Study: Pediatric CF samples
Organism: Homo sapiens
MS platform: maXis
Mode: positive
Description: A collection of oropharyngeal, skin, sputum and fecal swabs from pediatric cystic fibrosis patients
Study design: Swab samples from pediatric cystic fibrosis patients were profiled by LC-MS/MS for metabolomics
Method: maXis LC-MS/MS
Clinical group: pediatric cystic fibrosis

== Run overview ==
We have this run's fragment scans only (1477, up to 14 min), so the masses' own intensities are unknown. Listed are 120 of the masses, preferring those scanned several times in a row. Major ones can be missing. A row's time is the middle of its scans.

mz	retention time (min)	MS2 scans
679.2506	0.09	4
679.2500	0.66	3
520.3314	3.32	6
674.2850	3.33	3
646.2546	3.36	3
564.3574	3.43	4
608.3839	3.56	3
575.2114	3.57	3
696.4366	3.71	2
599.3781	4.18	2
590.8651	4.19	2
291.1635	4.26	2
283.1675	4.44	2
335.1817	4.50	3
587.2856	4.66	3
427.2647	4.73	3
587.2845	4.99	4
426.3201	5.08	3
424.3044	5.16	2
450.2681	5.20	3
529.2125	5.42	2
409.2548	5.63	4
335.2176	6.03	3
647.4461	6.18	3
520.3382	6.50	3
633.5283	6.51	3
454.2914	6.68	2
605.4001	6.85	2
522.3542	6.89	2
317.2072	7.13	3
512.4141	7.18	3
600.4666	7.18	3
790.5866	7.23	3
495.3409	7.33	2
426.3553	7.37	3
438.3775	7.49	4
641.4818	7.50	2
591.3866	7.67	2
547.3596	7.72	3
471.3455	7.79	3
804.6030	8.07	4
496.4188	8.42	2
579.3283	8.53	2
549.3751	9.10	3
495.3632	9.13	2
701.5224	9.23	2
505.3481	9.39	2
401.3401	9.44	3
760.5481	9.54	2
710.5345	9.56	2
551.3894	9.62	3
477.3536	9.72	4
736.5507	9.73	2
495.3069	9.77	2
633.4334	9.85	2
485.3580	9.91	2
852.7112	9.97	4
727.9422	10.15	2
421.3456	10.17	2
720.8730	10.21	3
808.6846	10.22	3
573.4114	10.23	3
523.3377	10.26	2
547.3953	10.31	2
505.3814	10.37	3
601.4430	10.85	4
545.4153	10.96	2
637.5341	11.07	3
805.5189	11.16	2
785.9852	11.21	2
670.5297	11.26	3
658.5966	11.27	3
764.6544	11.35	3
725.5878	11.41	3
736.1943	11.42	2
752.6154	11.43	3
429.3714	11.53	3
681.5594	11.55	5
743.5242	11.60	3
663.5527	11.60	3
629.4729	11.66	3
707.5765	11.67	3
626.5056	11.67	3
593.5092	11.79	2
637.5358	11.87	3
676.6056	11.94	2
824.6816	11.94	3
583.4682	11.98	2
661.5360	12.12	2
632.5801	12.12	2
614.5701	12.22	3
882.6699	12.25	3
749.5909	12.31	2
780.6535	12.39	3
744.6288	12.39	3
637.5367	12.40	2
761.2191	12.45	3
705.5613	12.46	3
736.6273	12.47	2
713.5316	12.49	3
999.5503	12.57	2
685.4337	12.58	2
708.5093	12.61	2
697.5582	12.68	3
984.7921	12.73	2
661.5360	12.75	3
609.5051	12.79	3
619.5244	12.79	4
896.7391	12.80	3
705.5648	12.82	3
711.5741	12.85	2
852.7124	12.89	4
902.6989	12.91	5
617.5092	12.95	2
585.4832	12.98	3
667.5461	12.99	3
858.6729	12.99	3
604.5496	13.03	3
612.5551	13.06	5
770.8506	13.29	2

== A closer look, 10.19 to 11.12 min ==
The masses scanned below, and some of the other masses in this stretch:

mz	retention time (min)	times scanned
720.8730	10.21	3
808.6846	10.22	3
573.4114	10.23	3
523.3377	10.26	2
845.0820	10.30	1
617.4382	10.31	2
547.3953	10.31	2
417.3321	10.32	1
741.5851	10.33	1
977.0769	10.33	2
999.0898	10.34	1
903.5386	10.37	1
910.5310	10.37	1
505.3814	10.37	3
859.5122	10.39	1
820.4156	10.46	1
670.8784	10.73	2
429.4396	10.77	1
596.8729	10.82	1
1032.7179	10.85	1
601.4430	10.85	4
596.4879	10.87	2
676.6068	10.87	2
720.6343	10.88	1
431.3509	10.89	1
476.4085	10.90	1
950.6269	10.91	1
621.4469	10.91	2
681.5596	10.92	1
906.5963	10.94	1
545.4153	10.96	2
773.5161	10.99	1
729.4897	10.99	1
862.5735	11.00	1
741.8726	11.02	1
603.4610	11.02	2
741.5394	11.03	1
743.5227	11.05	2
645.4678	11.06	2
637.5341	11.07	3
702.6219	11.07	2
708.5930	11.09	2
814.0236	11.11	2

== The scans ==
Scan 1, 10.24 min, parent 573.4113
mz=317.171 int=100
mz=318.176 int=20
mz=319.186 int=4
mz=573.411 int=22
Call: Ion C33H58NaO6+, likely [M+Na]+ of C33H58O6; structure open. (p = 0.91).
Assigned peaks:
- 317.171 C17H26NaO4+
- 319.186 C17H28NaO4+
- 573.411 precursor

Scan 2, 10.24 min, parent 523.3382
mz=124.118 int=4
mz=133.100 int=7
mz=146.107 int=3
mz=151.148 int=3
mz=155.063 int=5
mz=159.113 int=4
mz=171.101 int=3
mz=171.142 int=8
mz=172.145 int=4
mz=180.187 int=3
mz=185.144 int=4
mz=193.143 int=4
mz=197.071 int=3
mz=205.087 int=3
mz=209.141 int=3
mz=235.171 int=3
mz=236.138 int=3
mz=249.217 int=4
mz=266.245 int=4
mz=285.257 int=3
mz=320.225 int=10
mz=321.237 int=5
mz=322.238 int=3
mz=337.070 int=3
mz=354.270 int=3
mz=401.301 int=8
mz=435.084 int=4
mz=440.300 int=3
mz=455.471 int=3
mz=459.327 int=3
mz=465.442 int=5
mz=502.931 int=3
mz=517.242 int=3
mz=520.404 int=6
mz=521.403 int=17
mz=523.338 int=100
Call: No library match. Formula: undetermined. Fragments with one fitting formula: 159.113 C7H15N2O2+, 151.148 C11H19+.

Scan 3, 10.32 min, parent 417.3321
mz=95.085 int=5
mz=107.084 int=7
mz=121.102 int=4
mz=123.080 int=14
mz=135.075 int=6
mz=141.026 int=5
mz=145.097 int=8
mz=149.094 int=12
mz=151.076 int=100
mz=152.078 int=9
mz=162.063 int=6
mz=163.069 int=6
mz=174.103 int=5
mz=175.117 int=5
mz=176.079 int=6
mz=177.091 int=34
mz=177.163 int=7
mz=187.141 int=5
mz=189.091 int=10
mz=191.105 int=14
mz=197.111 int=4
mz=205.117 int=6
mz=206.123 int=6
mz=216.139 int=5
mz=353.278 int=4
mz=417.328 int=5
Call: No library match. Formula: undetermined. Fragments with one fitting formula: 151.076 C9H11O2+, 145.097 C6H13N2O2+, 123.080 C8H11O+, 95.085 C7H11+.

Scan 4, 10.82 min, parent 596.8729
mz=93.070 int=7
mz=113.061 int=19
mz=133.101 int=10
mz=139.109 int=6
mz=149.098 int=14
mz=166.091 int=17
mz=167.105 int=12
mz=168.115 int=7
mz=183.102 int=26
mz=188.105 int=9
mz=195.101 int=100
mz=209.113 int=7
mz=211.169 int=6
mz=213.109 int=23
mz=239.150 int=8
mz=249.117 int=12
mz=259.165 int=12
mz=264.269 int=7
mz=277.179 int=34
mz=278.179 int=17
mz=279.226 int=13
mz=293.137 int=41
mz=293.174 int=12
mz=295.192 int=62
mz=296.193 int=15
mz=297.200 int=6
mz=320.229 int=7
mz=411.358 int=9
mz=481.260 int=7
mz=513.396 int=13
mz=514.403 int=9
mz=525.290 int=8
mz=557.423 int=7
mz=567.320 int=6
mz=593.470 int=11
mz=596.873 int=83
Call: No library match. Formula: undetermined. Fragments with one fitting formula: 133.101 C10H13+, 93.070 C7H9+.

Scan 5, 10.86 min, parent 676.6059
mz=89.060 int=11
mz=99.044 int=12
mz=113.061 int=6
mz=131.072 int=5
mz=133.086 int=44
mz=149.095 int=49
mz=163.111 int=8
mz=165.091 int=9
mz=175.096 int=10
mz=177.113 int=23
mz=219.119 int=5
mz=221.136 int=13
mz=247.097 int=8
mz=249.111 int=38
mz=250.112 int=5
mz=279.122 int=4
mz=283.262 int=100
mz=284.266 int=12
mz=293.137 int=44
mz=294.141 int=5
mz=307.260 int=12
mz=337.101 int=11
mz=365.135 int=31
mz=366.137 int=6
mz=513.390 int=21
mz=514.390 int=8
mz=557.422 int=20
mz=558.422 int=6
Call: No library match. Formula: undetermined. Fragments with one fitting formula: 165.091 C10H13O2+, 133.086 C6H13O3+, 99.044 C5H7O2+. Often a marker: 133.086 (polyethylene glycol unit); isomers are possible.

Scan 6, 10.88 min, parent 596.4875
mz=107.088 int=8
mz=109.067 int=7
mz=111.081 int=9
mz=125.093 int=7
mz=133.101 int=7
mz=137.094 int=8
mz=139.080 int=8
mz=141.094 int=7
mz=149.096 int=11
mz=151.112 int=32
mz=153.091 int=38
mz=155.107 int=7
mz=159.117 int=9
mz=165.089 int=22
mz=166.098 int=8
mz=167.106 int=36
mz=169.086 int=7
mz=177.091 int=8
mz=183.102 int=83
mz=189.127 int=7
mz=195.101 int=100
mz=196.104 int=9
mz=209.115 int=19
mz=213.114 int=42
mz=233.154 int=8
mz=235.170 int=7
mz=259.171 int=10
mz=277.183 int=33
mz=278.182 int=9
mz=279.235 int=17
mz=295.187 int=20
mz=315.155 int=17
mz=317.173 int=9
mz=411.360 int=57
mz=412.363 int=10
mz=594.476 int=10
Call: Ion formula C35H66NO6+; adduct and structure open. This scan alone may not settle the call. (p = 0.91).
Assigned peaks:
- 111.081 C7H11O+
- 133.101 C10H13+
- 149.096 C10H13O+
- 151.112 C10H15O+
- 153.091 C9H13O2+
- 155.107 C9H15O2+
- 159.117 C12H15+
- 167.106 C10H15O2+
- 169.086 C9H13O3+
- 177.091 C11H13O2+
- 183.102 C10H15O3+
- 189.127 C13H17O+
- 195.101 C11H15O3+
- 213.114 C14H15NO+•
- 277.183 C20H23N+•

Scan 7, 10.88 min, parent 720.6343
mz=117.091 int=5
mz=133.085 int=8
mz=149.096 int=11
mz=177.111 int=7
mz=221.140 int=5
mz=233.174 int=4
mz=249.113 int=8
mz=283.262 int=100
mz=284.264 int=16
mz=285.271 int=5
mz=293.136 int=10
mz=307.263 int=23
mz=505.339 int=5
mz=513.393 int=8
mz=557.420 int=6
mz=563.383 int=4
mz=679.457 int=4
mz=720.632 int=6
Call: [M+NH4]+ of C41H82O8; a weak lead is CCCCCCCCCCCCCCCC(=O)OCCOCCOCCOCCOCCOCCOCCCCCCCCCCCCC or something close to it. This scan alone may not settle the call. (p = 0.58).
Assigned peaks:
- 117.091 C6H13O2+
- 149.096 C10H13O+
- 233.174 C12H25O4+
- 283.262 C18H35O2+
- 307.263 C20H35O2+
- 720.632 precursor

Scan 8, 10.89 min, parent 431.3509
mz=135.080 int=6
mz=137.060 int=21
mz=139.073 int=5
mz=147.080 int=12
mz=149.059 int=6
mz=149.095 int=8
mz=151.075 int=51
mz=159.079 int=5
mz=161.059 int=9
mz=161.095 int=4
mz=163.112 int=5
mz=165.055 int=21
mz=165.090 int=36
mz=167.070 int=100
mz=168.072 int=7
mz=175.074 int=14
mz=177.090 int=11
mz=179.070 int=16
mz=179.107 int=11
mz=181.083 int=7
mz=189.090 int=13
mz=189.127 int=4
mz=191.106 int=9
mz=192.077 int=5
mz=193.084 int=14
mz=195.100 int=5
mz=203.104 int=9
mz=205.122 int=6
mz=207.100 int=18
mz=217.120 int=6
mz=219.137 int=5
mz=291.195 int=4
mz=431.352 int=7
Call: Ion C28H47O3+, likely [M+H]+ of C28H46O3; structure open. (p = 0.71).
Ranked candidates for C28H46O3 [M+H]+:
- CC1=C(C)C2=C(CCC(C)(CCCC(C)CCCC(C)CCCC(C)C)O2)C(=O)C1=O 0.11
- CC(=CCC1=C(O)C(C)=C(C)C(=O)C1=O)CCCC(C)CCCC(C)CCCC(C)C 0.06
- Cc1c(O)cc2c(c1C)OC(C)(CCCC(C)CCCC(C)CCCC(C)C)CC2=O 0.05
- Cc1c(O)cc2c(c1C=O)OC(C)(CCCC(C)CCCC(C)CCCC(C)C)CC2 0.03
- not listed 0.75
Assigned peaks:
- 135.080 C9H11O+
- 137.060 C8H9O2+
- 147.080 C10H11O+
- 149.059 C9H9O2+
- 149.095 C10H13O+
- 151.075 C9H11O2+
- 161.059 C10H9O2+
- 161.095 C11H13O+
- 163.112 C11H15O+
- 165.055 C9H9O3+
- 165.090 C10H13O2+
- 167.070 C9H11O3+
- 175.074 C11H11O2+
- 177.090 C11H13O2+
- 179.070 C10H11O3+
- 179.107 C11H15O2+
- 189.090 C12H13O2+
- 189.127 C13H17O+
- 191.106 C12H15O2+
- 195.100 C11H15O3+
- 205.122 C13H17O2+
- 219.137 C14H19O2+
- 291.195 C18H27O3+ (C10H20 lost)
- 431.352 precursor

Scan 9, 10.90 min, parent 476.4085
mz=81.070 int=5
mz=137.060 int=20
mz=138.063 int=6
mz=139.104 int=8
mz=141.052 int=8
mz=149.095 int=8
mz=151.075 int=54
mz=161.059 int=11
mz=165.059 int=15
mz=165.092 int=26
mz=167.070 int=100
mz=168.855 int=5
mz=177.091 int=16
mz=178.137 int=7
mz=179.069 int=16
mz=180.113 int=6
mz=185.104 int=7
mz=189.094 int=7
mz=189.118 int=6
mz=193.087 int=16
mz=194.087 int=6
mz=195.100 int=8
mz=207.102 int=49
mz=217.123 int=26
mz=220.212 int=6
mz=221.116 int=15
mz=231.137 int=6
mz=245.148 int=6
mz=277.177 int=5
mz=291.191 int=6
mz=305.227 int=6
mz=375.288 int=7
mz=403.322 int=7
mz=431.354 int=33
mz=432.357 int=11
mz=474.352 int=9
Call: Best ion formula, uncertain: C30H54NO3+. (p = 0.82).
Assigned peaks:
- 81.070 C6H9+
- 137.060 C8H9O2+
- 151.075 C9H11O2+
- 161.059 C10H9O2+
- 165.092 C10H13O2+
- 167.070 C9H11O3+
- 177.091 C11H13O2+
- 207.102 C12H15O3+
- 217.123 C14H17O2+
- 231.137 C15H19O2+
- 375.288 C24H39O3+ (C6H15N lost)

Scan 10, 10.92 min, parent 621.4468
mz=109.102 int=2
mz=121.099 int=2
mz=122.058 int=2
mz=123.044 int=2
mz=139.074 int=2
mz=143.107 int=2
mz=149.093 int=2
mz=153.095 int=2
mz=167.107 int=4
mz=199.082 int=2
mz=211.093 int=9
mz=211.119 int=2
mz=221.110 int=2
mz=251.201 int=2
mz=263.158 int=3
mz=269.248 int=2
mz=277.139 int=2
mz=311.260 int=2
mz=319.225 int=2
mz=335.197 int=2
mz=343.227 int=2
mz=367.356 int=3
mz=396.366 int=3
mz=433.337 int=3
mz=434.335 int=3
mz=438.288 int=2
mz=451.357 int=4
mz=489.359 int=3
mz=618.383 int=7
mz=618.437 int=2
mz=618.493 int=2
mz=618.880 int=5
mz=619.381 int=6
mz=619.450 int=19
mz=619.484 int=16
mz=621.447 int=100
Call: Best ion formula, uncertain: C38H62NaO5+. This ion alone may not settle the call.

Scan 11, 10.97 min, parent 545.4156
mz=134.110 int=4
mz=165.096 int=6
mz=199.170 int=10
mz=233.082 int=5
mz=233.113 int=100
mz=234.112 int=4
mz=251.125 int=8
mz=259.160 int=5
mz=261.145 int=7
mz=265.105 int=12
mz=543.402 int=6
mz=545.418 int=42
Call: Best ion formula, uncertain: C32H58NaO5+. This scan alone may not settle the call.

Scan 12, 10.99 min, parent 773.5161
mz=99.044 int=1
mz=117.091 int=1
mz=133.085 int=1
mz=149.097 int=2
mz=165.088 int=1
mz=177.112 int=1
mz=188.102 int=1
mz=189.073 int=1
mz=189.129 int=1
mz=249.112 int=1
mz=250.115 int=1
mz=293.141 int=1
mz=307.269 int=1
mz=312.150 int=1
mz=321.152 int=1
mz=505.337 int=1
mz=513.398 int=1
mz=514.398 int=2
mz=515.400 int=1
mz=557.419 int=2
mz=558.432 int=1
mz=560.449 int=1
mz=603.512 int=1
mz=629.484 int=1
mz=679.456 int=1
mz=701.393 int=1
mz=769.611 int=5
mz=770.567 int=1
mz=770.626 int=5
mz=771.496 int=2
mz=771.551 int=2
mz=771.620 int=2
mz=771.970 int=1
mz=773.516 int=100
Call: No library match. Formula: undetermined. Fragments with one fitting formula: 117.091 C6H13O2+, 99.044 C5H7O2+.

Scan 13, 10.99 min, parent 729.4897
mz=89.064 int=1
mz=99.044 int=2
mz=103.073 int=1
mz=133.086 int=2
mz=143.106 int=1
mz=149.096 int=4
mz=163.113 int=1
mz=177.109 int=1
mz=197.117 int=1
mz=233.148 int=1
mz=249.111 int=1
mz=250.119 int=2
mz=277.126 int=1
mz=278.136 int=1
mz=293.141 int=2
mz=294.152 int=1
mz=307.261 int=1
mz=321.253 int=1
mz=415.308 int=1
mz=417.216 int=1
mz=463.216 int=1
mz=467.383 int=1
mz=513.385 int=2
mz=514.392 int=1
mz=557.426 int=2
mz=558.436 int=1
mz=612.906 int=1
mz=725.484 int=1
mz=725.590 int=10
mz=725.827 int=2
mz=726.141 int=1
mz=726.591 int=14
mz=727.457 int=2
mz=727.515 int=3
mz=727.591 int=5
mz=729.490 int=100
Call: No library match. Formula: undetermined. Fragments with one fitting formula: 149.096 C10H13O+, 133.086 C6H13O3+, 99.044 C5H7O2+.

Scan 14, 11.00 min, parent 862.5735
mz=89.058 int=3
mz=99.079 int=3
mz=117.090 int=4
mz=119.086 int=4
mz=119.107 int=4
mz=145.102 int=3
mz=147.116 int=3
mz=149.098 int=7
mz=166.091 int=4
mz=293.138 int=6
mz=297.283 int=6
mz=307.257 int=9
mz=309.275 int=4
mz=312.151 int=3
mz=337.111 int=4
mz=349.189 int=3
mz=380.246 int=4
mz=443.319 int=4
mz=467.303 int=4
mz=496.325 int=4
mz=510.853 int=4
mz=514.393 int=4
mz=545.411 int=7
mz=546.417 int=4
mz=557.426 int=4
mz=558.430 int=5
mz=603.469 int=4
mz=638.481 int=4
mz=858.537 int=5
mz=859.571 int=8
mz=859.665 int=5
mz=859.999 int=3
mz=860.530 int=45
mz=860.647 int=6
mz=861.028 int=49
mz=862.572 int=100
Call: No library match. Formula: undetermined. Fragments with one fitting formula: 147.116 C11H15+, 145.102 C11H13+, 119.107 C6H15O2+, 119.086 C9H11+.

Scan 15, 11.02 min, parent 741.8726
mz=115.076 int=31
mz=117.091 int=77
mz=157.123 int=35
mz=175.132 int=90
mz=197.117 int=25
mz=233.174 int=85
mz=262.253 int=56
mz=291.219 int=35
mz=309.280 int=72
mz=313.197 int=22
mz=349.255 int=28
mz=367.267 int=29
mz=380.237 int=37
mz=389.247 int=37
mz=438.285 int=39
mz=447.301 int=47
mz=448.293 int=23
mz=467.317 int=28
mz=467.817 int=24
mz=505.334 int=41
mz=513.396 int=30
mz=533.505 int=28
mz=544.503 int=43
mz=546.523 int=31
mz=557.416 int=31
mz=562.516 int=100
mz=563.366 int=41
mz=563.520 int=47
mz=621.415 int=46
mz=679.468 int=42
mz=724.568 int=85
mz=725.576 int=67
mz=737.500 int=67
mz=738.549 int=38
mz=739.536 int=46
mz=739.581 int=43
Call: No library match. Formula: undetermined. Fragments with one fitting formula: 157.123 C9H17O2+, 117.091 C6H13O2+, 115.076 C6H11O2+.

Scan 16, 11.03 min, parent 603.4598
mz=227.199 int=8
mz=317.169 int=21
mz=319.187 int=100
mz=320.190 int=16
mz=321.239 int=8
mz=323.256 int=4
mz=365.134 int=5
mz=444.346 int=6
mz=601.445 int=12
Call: Best ion formula, uncertain: C35H64NaO6+. (p = 0.56).
Ranked candidates for C35H64O6 [M+Na]+:
- Longifolicin, CCCCCCCCCCCCCCC(O)C1CCC(C(O)CCC(O)CCCCCCCC2=CC(C)OC2=O)O1 0.04
- Murisolin, CCCCCCCCCCCCC(O)C1CCC(C(O)CCCCCCCCCCC(O)CC2=CC(C)OC2=O)O1 0.04
- Corossoline, CCCCCCCCCCCCC(O)C1CCC(C(O)CCCCC(O)CCCCCCCC2=CC(C)OC2=O)O1 0.03
- not listed 0.89
Assigned peaks:
- 319.187 C17H28NaO4+
- 321.239 C18H34NaO3+
- 323.256 C18H36NaO3+

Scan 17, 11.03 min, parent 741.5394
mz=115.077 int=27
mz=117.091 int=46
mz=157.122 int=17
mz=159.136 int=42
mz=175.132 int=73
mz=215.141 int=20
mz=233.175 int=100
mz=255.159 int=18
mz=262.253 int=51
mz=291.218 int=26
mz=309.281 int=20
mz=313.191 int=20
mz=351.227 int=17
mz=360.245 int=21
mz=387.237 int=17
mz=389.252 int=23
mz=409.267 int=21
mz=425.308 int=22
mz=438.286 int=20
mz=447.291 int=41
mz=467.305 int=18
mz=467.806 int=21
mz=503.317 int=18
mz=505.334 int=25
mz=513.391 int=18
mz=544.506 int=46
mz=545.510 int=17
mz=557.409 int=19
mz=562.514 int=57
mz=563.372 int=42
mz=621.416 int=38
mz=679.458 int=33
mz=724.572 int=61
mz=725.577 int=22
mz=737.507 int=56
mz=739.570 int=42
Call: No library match. Formula: undetermined. Fragments with one fitting formula: 157.122 C9H17O2+, 117.091 C6H13O2+.

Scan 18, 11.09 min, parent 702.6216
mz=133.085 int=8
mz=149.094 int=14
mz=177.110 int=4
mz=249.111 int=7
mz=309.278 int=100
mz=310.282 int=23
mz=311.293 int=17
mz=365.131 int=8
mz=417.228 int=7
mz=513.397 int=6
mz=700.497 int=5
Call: Best ion formula, uncertain: C41H84NO7+. (p = 0.55).
Assigned peaks:
- 309.278 C20H37O2+
- 311.293 C20H39O2+

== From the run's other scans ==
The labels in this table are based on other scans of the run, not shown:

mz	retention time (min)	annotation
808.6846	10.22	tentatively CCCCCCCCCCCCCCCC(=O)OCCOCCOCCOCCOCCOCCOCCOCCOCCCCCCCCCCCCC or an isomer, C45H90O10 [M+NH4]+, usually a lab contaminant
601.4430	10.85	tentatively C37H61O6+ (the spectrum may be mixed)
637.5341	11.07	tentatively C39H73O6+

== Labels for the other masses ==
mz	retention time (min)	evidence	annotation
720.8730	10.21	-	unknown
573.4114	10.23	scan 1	probably C33H58O6 [M+Na]+
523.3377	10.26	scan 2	unknown
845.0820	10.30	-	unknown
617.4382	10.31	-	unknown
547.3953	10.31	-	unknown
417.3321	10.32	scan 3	unknown
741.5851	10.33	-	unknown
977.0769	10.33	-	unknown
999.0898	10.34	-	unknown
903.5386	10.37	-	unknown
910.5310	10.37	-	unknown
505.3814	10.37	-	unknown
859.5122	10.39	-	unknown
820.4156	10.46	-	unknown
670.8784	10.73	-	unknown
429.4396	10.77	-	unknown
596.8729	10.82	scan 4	unknown
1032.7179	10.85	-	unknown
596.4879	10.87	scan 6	probably C35H66NO6+
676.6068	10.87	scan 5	unknown
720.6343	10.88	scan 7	tentatively CCCCCCCCCCCCCCCC(=O)OCCOCCOCCOCCOCCOCCOCCCCCCCCCCCCC or an isomer, C41H82O8 [M+NH4]+, usually a lab contaminant
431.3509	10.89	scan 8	probably C28H46O3 [M+H]+
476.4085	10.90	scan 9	tentatively C30H54NO3+
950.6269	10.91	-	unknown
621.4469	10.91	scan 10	tentatively C38H62NaO5+
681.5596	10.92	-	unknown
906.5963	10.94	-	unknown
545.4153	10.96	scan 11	tentatively C32H58NaO5+
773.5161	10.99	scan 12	unknown
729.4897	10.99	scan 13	unknown
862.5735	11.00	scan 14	unknown
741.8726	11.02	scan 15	unknown
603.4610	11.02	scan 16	tentatively C35H64NaO6+
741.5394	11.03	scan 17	unknown
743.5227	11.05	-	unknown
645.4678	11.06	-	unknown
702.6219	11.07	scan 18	tentatively C41H84NO7+
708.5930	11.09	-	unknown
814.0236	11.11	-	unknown